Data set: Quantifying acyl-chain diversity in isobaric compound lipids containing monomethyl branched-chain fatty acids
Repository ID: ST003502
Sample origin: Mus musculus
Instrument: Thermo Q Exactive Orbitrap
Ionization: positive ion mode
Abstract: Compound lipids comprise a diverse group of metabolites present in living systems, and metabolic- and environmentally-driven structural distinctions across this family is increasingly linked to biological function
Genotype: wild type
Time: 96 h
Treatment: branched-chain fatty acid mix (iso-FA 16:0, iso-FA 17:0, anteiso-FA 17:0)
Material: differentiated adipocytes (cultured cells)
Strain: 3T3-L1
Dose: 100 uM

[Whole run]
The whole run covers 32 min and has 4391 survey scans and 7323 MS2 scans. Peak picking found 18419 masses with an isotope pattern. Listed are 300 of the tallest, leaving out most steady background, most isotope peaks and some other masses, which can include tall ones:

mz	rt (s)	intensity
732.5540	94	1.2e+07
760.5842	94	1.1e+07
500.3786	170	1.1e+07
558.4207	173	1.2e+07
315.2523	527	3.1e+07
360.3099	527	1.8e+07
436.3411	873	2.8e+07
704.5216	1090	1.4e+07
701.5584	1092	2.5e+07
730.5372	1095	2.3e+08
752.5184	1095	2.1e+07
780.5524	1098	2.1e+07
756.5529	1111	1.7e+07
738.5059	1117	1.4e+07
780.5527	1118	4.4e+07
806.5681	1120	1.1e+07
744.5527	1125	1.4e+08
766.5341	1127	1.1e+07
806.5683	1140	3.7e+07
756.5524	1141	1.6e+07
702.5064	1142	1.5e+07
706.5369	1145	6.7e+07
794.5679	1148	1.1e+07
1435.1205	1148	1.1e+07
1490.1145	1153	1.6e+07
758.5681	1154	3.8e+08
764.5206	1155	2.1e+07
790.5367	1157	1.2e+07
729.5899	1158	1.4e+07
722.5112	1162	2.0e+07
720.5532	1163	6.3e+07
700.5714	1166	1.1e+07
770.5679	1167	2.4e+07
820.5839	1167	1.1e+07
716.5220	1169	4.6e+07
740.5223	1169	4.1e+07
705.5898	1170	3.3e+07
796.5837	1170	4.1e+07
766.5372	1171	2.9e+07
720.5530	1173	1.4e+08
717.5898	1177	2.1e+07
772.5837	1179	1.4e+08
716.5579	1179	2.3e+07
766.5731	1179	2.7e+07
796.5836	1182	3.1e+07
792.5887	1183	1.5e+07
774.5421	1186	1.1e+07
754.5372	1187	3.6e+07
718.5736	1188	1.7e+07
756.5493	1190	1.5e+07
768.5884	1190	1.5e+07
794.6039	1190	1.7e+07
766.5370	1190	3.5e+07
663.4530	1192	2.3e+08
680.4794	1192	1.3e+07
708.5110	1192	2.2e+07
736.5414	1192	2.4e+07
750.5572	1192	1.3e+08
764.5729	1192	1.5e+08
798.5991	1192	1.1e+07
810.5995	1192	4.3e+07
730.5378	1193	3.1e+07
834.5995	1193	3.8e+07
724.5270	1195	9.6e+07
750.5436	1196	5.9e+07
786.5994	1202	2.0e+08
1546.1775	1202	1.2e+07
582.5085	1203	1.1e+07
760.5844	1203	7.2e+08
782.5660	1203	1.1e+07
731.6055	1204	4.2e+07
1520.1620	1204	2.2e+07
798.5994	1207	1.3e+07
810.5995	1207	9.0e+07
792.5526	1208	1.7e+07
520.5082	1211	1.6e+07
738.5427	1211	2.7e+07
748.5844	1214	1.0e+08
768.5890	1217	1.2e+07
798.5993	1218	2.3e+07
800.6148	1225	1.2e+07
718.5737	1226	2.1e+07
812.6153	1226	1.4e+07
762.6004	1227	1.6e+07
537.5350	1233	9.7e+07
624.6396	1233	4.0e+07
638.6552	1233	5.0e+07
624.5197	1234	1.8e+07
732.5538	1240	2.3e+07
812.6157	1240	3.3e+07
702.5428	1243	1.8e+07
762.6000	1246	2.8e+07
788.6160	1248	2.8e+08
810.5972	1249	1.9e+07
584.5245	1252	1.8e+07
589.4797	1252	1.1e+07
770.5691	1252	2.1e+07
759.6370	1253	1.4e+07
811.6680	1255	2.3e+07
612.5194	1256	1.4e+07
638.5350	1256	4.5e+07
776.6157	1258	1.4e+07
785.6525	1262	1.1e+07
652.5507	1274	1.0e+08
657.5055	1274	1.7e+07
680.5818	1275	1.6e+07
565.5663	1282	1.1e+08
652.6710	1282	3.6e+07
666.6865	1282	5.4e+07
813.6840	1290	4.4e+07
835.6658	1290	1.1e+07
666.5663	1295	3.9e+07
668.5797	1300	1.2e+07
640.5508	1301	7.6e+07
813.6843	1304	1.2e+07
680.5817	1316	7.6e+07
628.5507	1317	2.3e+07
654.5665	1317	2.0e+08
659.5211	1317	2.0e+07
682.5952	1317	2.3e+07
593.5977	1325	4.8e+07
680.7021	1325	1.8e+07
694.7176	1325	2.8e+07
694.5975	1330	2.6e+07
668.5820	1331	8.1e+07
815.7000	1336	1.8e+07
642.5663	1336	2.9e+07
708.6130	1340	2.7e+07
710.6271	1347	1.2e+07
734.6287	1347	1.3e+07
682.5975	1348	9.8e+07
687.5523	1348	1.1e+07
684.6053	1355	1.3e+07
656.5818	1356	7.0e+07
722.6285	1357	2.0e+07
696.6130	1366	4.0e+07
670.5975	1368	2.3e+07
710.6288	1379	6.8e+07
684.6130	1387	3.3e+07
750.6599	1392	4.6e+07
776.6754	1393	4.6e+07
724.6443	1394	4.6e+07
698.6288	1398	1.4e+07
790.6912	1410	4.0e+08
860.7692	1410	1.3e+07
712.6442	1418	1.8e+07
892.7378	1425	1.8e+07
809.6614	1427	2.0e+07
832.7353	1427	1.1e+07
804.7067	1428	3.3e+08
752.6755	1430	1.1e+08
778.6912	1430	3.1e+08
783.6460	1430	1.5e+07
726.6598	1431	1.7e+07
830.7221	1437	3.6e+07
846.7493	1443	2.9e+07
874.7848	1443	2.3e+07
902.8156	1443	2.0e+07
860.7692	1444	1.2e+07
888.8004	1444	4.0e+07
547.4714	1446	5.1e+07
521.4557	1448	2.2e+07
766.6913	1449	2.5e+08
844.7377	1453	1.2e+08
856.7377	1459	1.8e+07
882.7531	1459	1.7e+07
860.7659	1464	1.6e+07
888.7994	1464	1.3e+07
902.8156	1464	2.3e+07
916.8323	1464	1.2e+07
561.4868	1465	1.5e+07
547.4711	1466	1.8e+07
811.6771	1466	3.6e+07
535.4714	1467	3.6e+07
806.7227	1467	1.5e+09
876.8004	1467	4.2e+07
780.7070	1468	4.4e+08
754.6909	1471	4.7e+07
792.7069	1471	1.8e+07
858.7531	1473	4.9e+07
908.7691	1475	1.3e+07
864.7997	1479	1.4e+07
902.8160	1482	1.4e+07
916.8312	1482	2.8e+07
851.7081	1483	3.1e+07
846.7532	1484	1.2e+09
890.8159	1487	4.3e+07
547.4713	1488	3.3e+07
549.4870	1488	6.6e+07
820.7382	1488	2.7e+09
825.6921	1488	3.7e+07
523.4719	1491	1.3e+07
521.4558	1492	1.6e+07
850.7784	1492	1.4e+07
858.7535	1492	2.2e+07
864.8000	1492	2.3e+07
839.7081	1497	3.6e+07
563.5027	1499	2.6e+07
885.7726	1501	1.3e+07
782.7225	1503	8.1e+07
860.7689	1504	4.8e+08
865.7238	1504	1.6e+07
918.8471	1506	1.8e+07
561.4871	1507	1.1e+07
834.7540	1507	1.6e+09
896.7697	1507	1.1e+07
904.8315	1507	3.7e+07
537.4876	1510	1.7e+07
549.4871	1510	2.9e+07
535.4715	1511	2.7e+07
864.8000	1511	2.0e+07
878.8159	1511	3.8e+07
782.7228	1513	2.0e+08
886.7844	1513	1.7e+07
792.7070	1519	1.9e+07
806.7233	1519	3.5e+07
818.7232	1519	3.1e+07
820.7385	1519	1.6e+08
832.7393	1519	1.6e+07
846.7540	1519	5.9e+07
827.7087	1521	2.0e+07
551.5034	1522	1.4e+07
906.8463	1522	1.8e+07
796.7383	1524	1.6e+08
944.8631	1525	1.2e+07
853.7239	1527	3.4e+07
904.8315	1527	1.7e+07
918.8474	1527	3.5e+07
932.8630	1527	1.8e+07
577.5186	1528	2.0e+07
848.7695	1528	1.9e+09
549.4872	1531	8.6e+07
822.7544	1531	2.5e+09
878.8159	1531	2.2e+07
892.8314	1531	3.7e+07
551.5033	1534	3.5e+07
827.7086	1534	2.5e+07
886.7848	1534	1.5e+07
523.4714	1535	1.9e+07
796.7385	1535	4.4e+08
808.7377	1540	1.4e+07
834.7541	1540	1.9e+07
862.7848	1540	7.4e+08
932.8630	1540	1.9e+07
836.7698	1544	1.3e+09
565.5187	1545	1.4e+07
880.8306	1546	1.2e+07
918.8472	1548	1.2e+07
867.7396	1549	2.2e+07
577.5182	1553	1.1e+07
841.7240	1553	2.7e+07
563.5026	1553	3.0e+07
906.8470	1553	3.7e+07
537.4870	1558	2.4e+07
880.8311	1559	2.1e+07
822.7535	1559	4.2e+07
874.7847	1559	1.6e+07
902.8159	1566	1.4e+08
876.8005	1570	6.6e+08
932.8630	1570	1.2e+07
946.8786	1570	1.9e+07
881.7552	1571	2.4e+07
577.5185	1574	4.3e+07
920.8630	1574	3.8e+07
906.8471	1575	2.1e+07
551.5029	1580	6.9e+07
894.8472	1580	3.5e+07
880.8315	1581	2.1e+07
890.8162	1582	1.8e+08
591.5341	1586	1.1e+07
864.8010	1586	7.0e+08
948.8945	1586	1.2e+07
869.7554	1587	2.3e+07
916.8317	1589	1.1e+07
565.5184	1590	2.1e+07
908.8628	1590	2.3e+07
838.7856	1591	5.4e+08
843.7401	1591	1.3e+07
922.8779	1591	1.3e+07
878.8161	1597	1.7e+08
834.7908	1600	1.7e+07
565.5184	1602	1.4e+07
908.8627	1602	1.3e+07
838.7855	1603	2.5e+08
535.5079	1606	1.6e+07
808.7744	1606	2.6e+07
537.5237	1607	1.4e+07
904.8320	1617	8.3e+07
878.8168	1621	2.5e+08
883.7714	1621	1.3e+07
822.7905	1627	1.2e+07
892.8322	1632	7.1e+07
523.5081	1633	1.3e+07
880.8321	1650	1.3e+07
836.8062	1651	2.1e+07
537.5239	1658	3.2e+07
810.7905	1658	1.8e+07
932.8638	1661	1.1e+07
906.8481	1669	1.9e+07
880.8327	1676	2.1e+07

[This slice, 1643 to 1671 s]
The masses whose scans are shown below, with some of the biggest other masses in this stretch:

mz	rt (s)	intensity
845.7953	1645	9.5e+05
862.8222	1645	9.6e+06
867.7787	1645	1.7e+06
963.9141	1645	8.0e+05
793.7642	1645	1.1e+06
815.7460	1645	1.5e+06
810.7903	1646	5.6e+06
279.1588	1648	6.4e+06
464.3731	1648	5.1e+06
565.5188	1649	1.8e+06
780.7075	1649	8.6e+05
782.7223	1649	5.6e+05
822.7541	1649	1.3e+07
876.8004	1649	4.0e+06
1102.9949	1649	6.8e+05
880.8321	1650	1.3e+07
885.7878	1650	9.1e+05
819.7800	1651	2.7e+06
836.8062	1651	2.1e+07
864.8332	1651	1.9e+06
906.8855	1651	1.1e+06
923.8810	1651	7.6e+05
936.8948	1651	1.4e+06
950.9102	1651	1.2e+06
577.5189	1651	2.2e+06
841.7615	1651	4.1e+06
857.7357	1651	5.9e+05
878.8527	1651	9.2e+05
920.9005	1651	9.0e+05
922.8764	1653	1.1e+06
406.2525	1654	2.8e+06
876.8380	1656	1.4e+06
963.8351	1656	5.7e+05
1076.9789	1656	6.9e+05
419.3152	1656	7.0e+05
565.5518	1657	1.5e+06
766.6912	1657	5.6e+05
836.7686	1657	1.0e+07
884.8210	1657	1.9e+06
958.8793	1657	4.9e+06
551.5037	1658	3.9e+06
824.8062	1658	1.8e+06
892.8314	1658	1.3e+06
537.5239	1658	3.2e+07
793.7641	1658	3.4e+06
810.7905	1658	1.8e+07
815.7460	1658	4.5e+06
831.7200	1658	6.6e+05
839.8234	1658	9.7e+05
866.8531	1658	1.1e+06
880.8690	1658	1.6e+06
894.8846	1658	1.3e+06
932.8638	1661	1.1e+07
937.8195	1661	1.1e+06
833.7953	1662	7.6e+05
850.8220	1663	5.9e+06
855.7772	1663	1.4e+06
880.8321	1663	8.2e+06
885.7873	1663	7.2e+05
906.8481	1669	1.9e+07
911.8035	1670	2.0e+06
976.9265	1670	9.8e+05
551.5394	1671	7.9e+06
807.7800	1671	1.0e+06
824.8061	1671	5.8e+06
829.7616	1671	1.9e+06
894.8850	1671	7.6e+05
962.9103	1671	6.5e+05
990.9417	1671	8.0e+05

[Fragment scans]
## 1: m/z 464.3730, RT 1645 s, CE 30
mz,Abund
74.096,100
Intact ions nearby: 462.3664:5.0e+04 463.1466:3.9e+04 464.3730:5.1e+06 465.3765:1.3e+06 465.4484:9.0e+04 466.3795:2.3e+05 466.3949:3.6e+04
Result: Tentative composition C28H50NO4+. (p = 0.78).
Peak formulas, by exact mass: 74.096: C4H12N+

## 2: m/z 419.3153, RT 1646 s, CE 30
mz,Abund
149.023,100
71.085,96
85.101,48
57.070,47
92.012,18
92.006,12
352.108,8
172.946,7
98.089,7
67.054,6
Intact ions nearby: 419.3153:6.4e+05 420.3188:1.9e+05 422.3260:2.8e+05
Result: Ion formula C26H43O4+; adduct and structure open. (p = 1.00).
Peak formulas, by exact mass: 149.023: C8H5O3+; 85.101: C6H13+; 71.085: C5H11+; 67.054: C5H7+; 57.070: C4H9+

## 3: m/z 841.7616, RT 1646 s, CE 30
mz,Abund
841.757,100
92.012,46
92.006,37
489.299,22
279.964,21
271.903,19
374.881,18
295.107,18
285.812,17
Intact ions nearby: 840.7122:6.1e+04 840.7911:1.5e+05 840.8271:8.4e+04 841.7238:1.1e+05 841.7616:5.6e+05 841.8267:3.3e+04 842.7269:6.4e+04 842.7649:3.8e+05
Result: Tentative composition C53H102NaO5+. Another ion of the same compound would help confirm this. Some main peaks are unassigned, so the spectrum may be mixed.

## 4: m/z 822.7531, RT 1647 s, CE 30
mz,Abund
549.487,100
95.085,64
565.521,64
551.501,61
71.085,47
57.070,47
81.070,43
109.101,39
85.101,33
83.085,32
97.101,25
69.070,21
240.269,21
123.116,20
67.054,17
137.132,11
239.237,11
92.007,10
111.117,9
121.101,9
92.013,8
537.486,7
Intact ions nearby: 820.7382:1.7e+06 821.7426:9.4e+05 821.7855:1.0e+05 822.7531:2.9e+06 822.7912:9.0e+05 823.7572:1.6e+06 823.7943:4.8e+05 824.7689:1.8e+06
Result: Ion formula C51H100NO6+; adduct and structure open. (p = 1.00).
Peak formulas, by exact mass: 551.501: C35H67O4+; 549.487: C35H65O4+; 537.486: C34H65O4+; 240.269: C16H34N+; 239.237: C16H31O+; 137.132: C10H17+; 123.116: C9H15+; 121.101: C9H13+; 111.117: C8H15+; 109.101: C8H13+; 97.101: C7H13+; 95.085: C7H11+; 85.101: C6H13+; 83.085: C6H11+; 81.070: C6H9+; 71.085: C5H11+; 69.070: C5H9+; 67.054: C5H7+; 57.070: C4H9+

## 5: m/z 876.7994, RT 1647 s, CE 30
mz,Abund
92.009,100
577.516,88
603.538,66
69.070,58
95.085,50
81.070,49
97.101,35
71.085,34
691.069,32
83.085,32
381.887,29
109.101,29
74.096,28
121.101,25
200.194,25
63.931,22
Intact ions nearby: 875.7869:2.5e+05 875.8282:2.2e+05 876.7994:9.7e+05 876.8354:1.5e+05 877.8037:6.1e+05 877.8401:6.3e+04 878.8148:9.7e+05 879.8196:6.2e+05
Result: Ion formula C55H106NO6+; adduct and structure open. (p = 0.97).
Peak formulas, by exact mass: 577.516: C37H69O4+; 121.101: C9H13+; 109.101: C8H13+; 97.101: C7H13+; 95.085: C7H11+; 83.085: C6H11+; 81.070: C6H9+; 71.085: C5H11+; 69.070: C5H9+

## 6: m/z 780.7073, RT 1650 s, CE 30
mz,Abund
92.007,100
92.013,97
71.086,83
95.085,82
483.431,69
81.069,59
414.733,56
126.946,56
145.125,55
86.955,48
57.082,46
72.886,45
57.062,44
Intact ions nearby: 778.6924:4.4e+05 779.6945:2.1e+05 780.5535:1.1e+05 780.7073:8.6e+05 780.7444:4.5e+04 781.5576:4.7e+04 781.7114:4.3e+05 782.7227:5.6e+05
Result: Tentative composition C48H94NO6+. This scan alone may not settle the call. Some main peaks are unassigned, so the spectrum may be mixed.

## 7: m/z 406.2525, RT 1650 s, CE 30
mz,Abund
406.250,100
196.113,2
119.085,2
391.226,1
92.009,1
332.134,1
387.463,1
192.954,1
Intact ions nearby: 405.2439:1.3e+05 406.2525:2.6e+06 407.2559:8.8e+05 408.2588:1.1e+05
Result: Ion formula C30H32N+; adduct and structure open. This scan alone may not settle the call.

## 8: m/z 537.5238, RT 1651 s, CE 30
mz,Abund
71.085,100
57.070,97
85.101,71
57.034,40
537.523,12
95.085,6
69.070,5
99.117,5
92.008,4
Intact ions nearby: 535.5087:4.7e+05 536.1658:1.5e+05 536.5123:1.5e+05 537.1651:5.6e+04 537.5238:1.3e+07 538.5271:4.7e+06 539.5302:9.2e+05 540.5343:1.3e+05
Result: Tentative composition C35H69O3+. (p = 0.60).
Peak formulas, by exact mass: 537.523: precursor; 99.117: C7H15+; 95.085: C7H11+; 85.101: C6H13+; 71.085: C5H11+; 69.070: C5H9+; 57.070: C4H9+; 57.034: C3H5O+

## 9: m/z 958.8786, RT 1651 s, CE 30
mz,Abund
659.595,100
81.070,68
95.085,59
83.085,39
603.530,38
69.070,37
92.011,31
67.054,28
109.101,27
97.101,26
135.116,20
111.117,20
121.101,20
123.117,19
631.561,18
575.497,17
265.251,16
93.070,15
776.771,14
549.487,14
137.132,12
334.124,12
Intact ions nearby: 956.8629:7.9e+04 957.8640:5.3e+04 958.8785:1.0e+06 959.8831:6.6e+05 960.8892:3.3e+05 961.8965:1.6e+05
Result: Tentative composition C61H116NO6+.
Peak formulas, by exact mass: 659.595: C43H79O4+; 549.487: C35H65O4+; 137.132: C10H17+; 135.116: C10H15+; 123.117: C9H15+; 121.101: C9H13+; 111.117: C8H15+; 109.101: C8H13+; 97.101: C7H13+; 95.085: C7H11+; 93.070: C7H9+; 83.085: C6H11+; 81.070: C6H9+; 69.070: C5H9+; 67.054: C5H7+

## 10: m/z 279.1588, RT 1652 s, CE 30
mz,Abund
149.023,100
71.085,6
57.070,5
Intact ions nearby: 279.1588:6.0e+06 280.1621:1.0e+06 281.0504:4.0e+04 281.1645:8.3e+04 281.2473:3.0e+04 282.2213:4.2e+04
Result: Tentatively MEHP, CCCCC(CC)COC(=O)c1ccccc1C(=O)O (C16H22O4, [M+H]+). (p = 0.66). Class: Benzene and substituted derivatives.
Peak formulas, by exact mass: 149.023: C8H5O3+ (loss of C8H18O); 71.085: C5H11+; 57.070: C4H9+
Candidates for C16H22O4 [M+H]+, with the chance of each: 66% MEHP, CCCCC(CC)COC(=O)c1ccccc1C(=O)O; 4% Octyl hydrogen phthalate, CCCCCCCCOC(=O)c1ccccc1C(=O)O; 30% none of these

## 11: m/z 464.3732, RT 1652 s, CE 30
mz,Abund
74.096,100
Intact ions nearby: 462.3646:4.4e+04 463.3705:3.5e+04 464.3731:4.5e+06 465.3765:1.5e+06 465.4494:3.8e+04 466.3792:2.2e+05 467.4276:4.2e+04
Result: Tentative composition C28H50NO4+. (p = 0.78).
Peak formulas, by exact mass: 74.096: C4H12N+

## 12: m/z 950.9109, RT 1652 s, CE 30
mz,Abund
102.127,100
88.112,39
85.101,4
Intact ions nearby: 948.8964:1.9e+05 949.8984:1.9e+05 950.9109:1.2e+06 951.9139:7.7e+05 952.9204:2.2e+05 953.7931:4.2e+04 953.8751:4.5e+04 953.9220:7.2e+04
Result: Tentative composition C60H120NO6+. This scan alone may not settle the call. (p = 0.72).
Peak formulas, by exact mass: 85.101: C6H13+

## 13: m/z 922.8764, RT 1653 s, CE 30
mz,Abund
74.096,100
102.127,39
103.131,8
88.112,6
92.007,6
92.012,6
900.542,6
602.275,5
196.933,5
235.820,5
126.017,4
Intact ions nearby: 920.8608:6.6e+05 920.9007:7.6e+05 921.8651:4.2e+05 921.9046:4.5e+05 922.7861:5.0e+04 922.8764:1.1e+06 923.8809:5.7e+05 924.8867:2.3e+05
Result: By mass alone: 102.127 C6H16N+, 88.112 C5H14N+, 74.096 C4H12N+.

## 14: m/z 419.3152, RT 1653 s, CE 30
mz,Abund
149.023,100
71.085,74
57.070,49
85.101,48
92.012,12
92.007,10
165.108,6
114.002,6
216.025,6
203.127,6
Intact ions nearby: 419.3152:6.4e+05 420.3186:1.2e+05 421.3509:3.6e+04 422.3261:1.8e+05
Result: Likely formula C26H42O4 ([M+H]+, ion C26H43O4+). (p = 0.97).
Peak formulas, by exact mass: 203.127: C10H19O4+; 149.023: C8H5O3+; 85.101: C6H13+; 71.085: C5H11+; 57.070: C4H9+

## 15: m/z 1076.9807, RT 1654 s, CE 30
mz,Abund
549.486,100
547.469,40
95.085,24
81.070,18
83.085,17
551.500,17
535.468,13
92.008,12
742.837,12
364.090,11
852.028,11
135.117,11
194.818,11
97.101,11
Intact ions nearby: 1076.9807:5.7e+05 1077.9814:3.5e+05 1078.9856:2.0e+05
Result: By mass alone: 135.117 C10H15+, 97.101 C7H13+, 95.085 C7H11+, 83.085 C6H11+, 81.070 C6H9+.

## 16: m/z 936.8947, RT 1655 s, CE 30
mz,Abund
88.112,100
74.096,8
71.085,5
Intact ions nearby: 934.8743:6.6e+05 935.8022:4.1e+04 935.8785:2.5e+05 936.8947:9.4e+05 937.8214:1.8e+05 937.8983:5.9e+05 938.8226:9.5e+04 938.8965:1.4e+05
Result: Tentative composition C59H118NO6+. (p = 0.83).
Peak formulas, by exact mass: 71.085: C5H11+

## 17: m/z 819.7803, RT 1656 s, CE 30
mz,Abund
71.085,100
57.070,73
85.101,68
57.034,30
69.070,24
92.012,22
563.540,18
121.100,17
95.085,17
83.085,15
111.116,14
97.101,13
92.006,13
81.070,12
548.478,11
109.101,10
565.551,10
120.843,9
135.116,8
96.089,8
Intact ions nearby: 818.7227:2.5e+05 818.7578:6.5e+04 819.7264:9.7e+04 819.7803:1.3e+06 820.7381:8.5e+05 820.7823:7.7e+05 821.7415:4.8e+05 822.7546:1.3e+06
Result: Appears at about the same time as scan 3, and together they fit one molecule, C53H102O5, as [M+Na]+ there and [M+H]+ here. The ion is then C53H103O5+.
Peak formulas, by exact mass: 563.540: C37H71O3+; 548.478: C35H64O4+•; 135.116: C10H15+; 121.100: C9H13+; 111.116: C8H15+; 109.101: C8H13+; 97.101: C7H13+; 95.085: C7H11+; 85.101: C6H13+; 83.085: C6H11+; 81.070: C6H9+; 71.085: C5H11+; 69.070: C5H9+; 57.070: C4H9+; 57.034: C3H5O+

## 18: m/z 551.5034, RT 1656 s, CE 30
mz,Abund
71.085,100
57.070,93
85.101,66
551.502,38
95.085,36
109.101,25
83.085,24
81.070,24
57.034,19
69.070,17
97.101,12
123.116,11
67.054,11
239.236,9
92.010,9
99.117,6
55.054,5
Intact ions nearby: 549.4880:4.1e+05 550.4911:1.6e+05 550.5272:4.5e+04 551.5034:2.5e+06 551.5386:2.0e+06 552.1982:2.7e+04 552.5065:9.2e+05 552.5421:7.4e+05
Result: Ion formula C35H67O4+; adduct and structure open. (p = 1.00).
Peak formulas, by exact mass: 551.502: precursor; 239.236: C16H31O+; 123.116: C9H15+; 109.101: C8H13+; 99.117: C7H15+; 97.101: C7H13+; 95.085: C7H11+; 85.101: C6H13+; 83.085: C6H11+; 81.070: C6H9+; 71.085: C5H11+; 69.070: C5H9+; 67.054: C5H7+; 57.070: C4H9+; 57.034: C3H5O+; 55.054: C4H7+

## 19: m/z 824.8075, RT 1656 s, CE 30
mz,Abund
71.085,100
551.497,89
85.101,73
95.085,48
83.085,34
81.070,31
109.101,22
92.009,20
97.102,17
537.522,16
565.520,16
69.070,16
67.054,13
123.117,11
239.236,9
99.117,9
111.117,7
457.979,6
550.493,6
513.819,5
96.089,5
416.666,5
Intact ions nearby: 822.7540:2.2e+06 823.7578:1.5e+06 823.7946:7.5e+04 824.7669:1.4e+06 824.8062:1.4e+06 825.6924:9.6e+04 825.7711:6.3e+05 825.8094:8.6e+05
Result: Tentative composition C52H106NO5+.
Peak formulas, by exact mass: 537.522: C35H69O3+; 239.236: C16H31O+; 123.117: C9H15+; 111.117: C8H15+; 109.101: C8H13+; 99.117: C7H15+; 97.102: C7H13+; 95.085: C7H11+; 85.101: C6H13+; 83.085: C6H11+; 81.070: C6H9+; 71.085: C5H11+; 69.070: C5H9+; 67.054: C5H7+

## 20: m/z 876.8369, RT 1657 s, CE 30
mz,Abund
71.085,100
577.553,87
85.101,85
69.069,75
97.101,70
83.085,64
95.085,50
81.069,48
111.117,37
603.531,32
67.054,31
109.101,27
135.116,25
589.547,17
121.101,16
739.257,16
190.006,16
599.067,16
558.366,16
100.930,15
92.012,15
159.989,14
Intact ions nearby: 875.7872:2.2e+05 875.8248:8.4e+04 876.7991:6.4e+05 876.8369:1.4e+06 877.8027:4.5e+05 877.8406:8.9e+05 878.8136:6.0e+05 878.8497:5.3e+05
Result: Tentative composition C56H110NO5+. (p = 0.59).
Peak formulas, by exact mass: 577.553: C38H73O3+; 135.116: C10H15+; 121.101: C9H13+; 111.117: C8H15+; 109.101: C8H13+; 97.101: C7H13+; 95.085: C7H11+; 85.101: C6H13+; 83.085: C6H11+; 81.069: C6H9+; 71.085: C5H11+; 69.069: C5H9+; 67.054: C5H7+

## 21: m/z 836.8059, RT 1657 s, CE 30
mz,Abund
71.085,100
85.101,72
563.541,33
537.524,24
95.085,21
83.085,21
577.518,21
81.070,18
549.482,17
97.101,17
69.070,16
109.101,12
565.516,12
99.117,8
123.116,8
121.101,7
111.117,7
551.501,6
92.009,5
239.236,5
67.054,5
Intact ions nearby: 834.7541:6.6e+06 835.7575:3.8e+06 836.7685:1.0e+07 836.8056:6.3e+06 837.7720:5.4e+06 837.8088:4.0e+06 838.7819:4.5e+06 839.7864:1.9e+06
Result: Appears at about the same time as scan 17, and the two masses fit one molecule, C53H102O5, as [M+H]+ there and [M+NH4]+ here. The ion is then C53H106NO5+.
Peak formulas, by exact mass: 565.516: C36H69O4+; 551.501: C35H67O4+; 537.524: C35H69O3+; 239.236: C16H31O+; 123.116: C9H15+; 121.101: C9H13+; 111.117: C8H15+; 109.101: C8H13+; 99.117: C7H15+; 97.101: C7H13+; 95.085: C7H11+; 85.101: C6H13+; 83.085: C6H11+; 81.070: C6H9+; 71.085: C5H11+; 69.070: C5H9+; 67.054: C5H7+

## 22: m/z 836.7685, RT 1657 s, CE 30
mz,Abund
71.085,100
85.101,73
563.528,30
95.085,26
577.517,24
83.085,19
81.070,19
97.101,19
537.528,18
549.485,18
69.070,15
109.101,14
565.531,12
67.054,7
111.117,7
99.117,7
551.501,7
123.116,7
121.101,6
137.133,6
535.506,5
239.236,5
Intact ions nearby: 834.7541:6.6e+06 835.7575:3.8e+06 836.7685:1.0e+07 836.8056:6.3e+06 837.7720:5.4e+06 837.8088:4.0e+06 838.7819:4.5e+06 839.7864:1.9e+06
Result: [M+NH4]+ of TG 49:1, C52H98O6 (rule-based lipid annotation). Sum composition; the individual chains are not resolved.
Peak formulas, by exact mass: 577.517: C37H69O4+; 551.501: C35H67O4+; 549.485: C35H65O4+; 535.506: C35H67O3+; 239.236: C16H31O+; 137.133: C10H17+; 123.116: C9H15+; 121.101: C9H13+; 111.117: C8H15+; 109.101: C8H13+; 99.117: C7H15+; 97.101: C7H13+; 95.085: C7H11+; 85.101: C6H13+; 83.085: C6H11+; 81.070: C6H9+; 71.085: C5H11+; 69.070: C5H9+; 67.054: C5H7+

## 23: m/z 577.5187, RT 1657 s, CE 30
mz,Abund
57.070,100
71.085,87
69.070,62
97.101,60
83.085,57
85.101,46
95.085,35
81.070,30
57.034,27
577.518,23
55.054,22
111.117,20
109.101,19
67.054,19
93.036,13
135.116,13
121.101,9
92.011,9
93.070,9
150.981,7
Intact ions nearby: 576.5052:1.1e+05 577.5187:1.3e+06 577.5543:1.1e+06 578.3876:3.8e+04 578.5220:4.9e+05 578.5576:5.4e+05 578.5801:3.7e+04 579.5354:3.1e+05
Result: Ion formula C37H69O4+; adduct and structure open. (p = 1.00).
Peak formulas, by exact mass: 577.518: precursor; 135.116: C10H15+; 121.101: C9H13+; 111.117: C8H15+; 109.101: C8H13+; 97.101: C7H13+; 95.085: C7H11+; 93.070: C7H9+; 85.101: C6H13+; 83.085: C6H11+; 81.070: C6H9+; 71.085: C5H11+; 69.070: C5H9+; 67.054: C5H7+; 57.070: C4H9+; 57.034: C3H5O+; 55.054: C4H7+

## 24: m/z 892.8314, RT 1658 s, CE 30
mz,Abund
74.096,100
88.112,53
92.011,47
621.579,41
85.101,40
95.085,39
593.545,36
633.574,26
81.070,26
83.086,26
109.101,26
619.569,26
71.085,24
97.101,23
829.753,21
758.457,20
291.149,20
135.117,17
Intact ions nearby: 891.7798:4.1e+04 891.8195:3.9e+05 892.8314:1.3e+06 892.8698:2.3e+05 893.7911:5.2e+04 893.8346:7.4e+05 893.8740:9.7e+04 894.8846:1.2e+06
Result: Ion formula C56H110NO6+; adduct and structure open. (p = 0.98).
Peak formulas, by exact mass: 621.579: C40H77O4+; 135.117: C10H15+; 109.101: C8H13+; 97.101: C7H13+; 95.085: C7H11+; 85.101: C6H13+; 83.086: C6H11+; 81.070: C6H9+; 71.085: C5H11+

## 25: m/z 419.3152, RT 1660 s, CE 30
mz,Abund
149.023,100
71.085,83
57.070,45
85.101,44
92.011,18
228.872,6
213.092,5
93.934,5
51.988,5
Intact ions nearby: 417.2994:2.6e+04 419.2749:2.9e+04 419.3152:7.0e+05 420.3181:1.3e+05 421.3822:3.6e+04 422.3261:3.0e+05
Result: Ion formula C26H43O4+; adduct and structure open. (p = 1.00).
Peak formulas, by exact mass: 149.023: C8H5O3+; 85.101: C6H13+; 71.085: C5H11+; 57.070: C4H9+

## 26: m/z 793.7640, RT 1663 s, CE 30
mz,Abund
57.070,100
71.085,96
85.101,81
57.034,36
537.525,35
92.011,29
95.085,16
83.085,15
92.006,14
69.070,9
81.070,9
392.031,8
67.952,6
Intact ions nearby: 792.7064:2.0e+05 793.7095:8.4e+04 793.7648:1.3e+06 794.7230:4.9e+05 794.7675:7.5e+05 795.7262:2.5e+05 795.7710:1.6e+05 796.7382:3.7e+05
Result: Likely formula C51H100O5 ([M+H]+, ion C51H101O5+). (p = 0.92).
Peak formulas, by exact mass: 537.525: C35H69O3+; 95.085: C7H11+; 85.101: C6H13+; 83.085: C6H11+; 81.070: C6H9+; 71.085: C5H11+; 69.070: C5H9+; 57.070: C4H9+; 57.034: C3H5O+

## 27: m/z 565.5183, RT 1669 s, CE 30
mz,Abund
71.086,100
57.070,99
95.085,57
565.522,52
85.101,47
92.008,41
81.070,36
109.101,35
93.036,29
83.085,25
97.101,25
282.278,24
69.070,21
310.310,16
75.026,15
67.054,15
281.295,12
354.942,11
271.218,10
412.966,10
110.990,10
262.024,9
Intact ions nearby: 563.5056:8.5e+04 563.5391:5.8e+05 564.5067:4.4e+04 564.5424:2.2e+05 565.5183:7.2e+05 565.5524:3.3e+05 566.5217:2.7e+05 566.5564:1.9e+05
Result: Formula candidates: C36H69O4+ 0.77. If right, neutral C36H68O4, [M+H]+. Under C36H69O4+: peaks explained: 109.101 C8H13+, 97.101 C7H13+, 95.085 C7H11+, 85.101 C6H13+, 83.085 C6H11+, 81.070 C6H9+, 71.086 C5H11+, 69.070 C5H9+, 67.054 C5H7+, 57.070 C4H9+.

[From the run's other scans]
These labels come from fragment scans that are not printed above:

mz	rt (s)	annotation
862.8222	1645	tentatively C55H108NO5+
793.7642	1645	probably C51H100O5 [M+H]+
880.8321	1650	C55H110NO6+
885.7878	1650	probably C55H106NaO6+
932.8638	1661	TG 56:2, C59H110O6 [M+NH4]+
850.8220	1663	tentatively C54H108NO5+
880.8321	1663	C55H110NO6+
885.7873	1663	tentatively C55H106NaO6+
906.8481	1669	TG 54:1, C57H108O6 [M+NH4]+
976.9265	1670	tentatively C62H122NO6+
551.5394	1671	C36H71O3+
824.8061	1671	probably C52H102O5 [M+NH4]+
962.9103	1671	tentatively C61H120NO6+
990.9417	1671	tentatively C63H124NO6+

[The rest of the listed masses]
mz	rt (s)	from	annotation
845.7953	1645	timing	probably [M+H]+ of the molecule that gives 862.8222 (tentatively C55H104O5)
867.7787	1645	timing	probably [M+Na]+ of the molecule that gives 862.8222 (tentatively C55H104O5)
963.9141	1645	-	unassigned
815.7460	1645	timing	probably [M+Na]+ of the molecule that gives 793.7642 (C51H100O5)
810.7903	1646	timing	probably [M+NH4]+ of the molecule that gives 793.7642 (C51H100O5)
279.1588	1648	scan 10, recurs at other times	tentatively MEHP, C16H22O4 [M+H]+, usually a lab contaminant (perhaps background, or a peak's tail)
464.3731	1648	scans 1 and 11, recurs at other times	tentatively C28H50NO4+ (perhaps background, or a peak's tail)
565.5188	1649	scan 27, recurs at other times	unassigned (perhaps background, or a peak's tail)
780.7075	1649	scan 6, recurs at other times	tentatively C48H94NO6+ (the spectrum may be mixed) (perhaps background, or a peak's tail)
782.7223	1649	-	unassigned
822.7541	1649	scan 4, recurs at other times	C51H100NO6+ (perhaps background, or a peak's tail)
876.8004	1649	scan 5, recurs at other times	C55H106NO6+ (perhaps background, or a peak's tail)
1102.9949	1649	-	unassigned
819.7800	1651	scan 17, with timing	probably [M+H]+ of the molecule that gives 836.8062 (C53H102O5)
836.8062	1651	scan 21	probably C53H102O5 [M+NH4]+
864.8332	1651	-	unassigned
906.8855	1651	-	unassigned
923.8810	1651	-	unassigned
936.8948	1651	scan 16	tentatively C59H118NO6+
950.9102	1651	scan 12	tentatively C60H120NO6+
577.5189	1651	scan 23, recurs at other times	C37H69O4+ (perhaps background, or a peak's tail)
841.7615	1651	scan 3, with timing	probably [M+Na]+ of the molecule that gives 836.8062 (C53H102O5)
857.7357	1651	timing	probably [M+K]+ of the molecule that gives 836.8062 (C53H102O5)
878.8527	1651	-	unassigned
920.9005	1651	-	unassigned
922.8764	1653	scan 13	unassigned
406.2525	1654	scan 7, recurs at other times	probably C30H32N+ (perhaps background, or a peak's tail)
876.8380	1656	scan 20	tentatively C56H110NO5+
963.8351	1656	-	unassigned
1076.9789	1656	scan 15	unassigned
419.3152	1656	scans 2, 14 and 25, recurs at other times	probably C26H42O4 [M+H]+ (perhaps background, or a peak's tail)
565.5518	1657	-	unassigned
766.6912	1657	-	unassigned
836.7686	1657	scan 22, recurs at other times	TG 49:1, C52H98O6 [M+NH4]+ (perhaps background, or a peak's tail)
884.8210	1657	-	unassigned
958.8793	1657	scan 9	tentatively C61H116NO6+
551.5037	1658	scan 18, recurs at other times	C35H67O4+ (perhaps background, or a peak's tail)
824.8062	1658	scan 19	tentatively C52H106NO5+
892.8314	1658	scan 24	C56H110NO6+
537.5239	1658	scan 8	tentatively C35H69O3+
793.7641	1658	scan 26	probably C51H100O5 [M+H]+
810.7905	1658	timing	probably [M+NH4]+ of the molecule that gives 793.7641 (C51H100O5)
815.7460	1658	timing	probably [M+Na]+ of the molecule that gives 793.7641 (C51H100O5)
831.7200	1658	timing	probably [M+K]+ of the molecule that gives 793.7641 (C51H100O5)
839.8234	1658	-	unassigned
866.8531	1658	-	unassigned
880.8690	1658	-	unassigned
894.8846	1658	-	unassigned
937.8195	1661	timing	probably [M+Na]+ of the molecule that gives 932.8638 (TG 56:2)
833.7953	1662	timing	probably [M+H]+ of the molecule that gives 850.8220 (tentatively C54H104O5)
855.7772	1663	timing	probably [M+Na]+ of the molecule that gives 850.8220 (tentatively C54H104O5)
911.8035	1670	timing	probably [M+Na]+ of the molecule that gives 906.8481 (TG 54:1)
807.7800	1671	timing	probably [M+H]+ of the molecule that gives 824.8061 (C52H102O5)
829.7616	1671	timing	probably [M+Na]+ of the molecule that gives 824.8061 (C52H102O5)
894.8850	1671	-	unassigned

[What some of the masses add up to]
- At 1645 s, 3 masses probably come from one molecule, C55H104O5: 862.8222 [M+NH4]+, 845.7953 [M+H]+ and 867.7787 [M+Na]+.
- At 1645 s, 3 masses probably come from one molecule, C51H100O5: 793.7642 [M+H]+, 815.7460 [M+Na]+ and 810.7903 [M+NH4]+.
- At 1651 s, 4 masses probably come from one molecule, C53H102O5: 836.8062 [M+NH4]+, 819.7800 [M+H]+, 841.7615 [M+Na]+ and 857.7357 [M+K]+.
- At 1658 s, 4 masses probably come from one molecule, C51H100O5: 793.7641 [M+H]+, 815.7460 [M+Na]+, 810.7905 [M+NH4]+ and 831.7200 [M+K]+.
- At 1661 s, 2 masses probably come from one molecule, TG 56:2 (C59H110O6): 932.8638 [M+NH4]+ and 937.8195 [M+Na]+.
- At 1663 s, 3 masses probably come from one molecule, C54H104O5: 850.8220 [M+NH4]+, 833.7953 [M+H]+ and 855.7772 [M+Na]+.
- At 1669 s, 2 masses probably come from one molecule, TG 54:1 (C57H108O6): 906.8481 [M+NH4]+ and 911.8035 [M+Na]+.
- At 1671 s, 3 masses probably come from one molecule, C52H102O5: 824.8061 [M+NH4]+, 807.7800 [M+H]+ and 829.7616 [M+Na]+.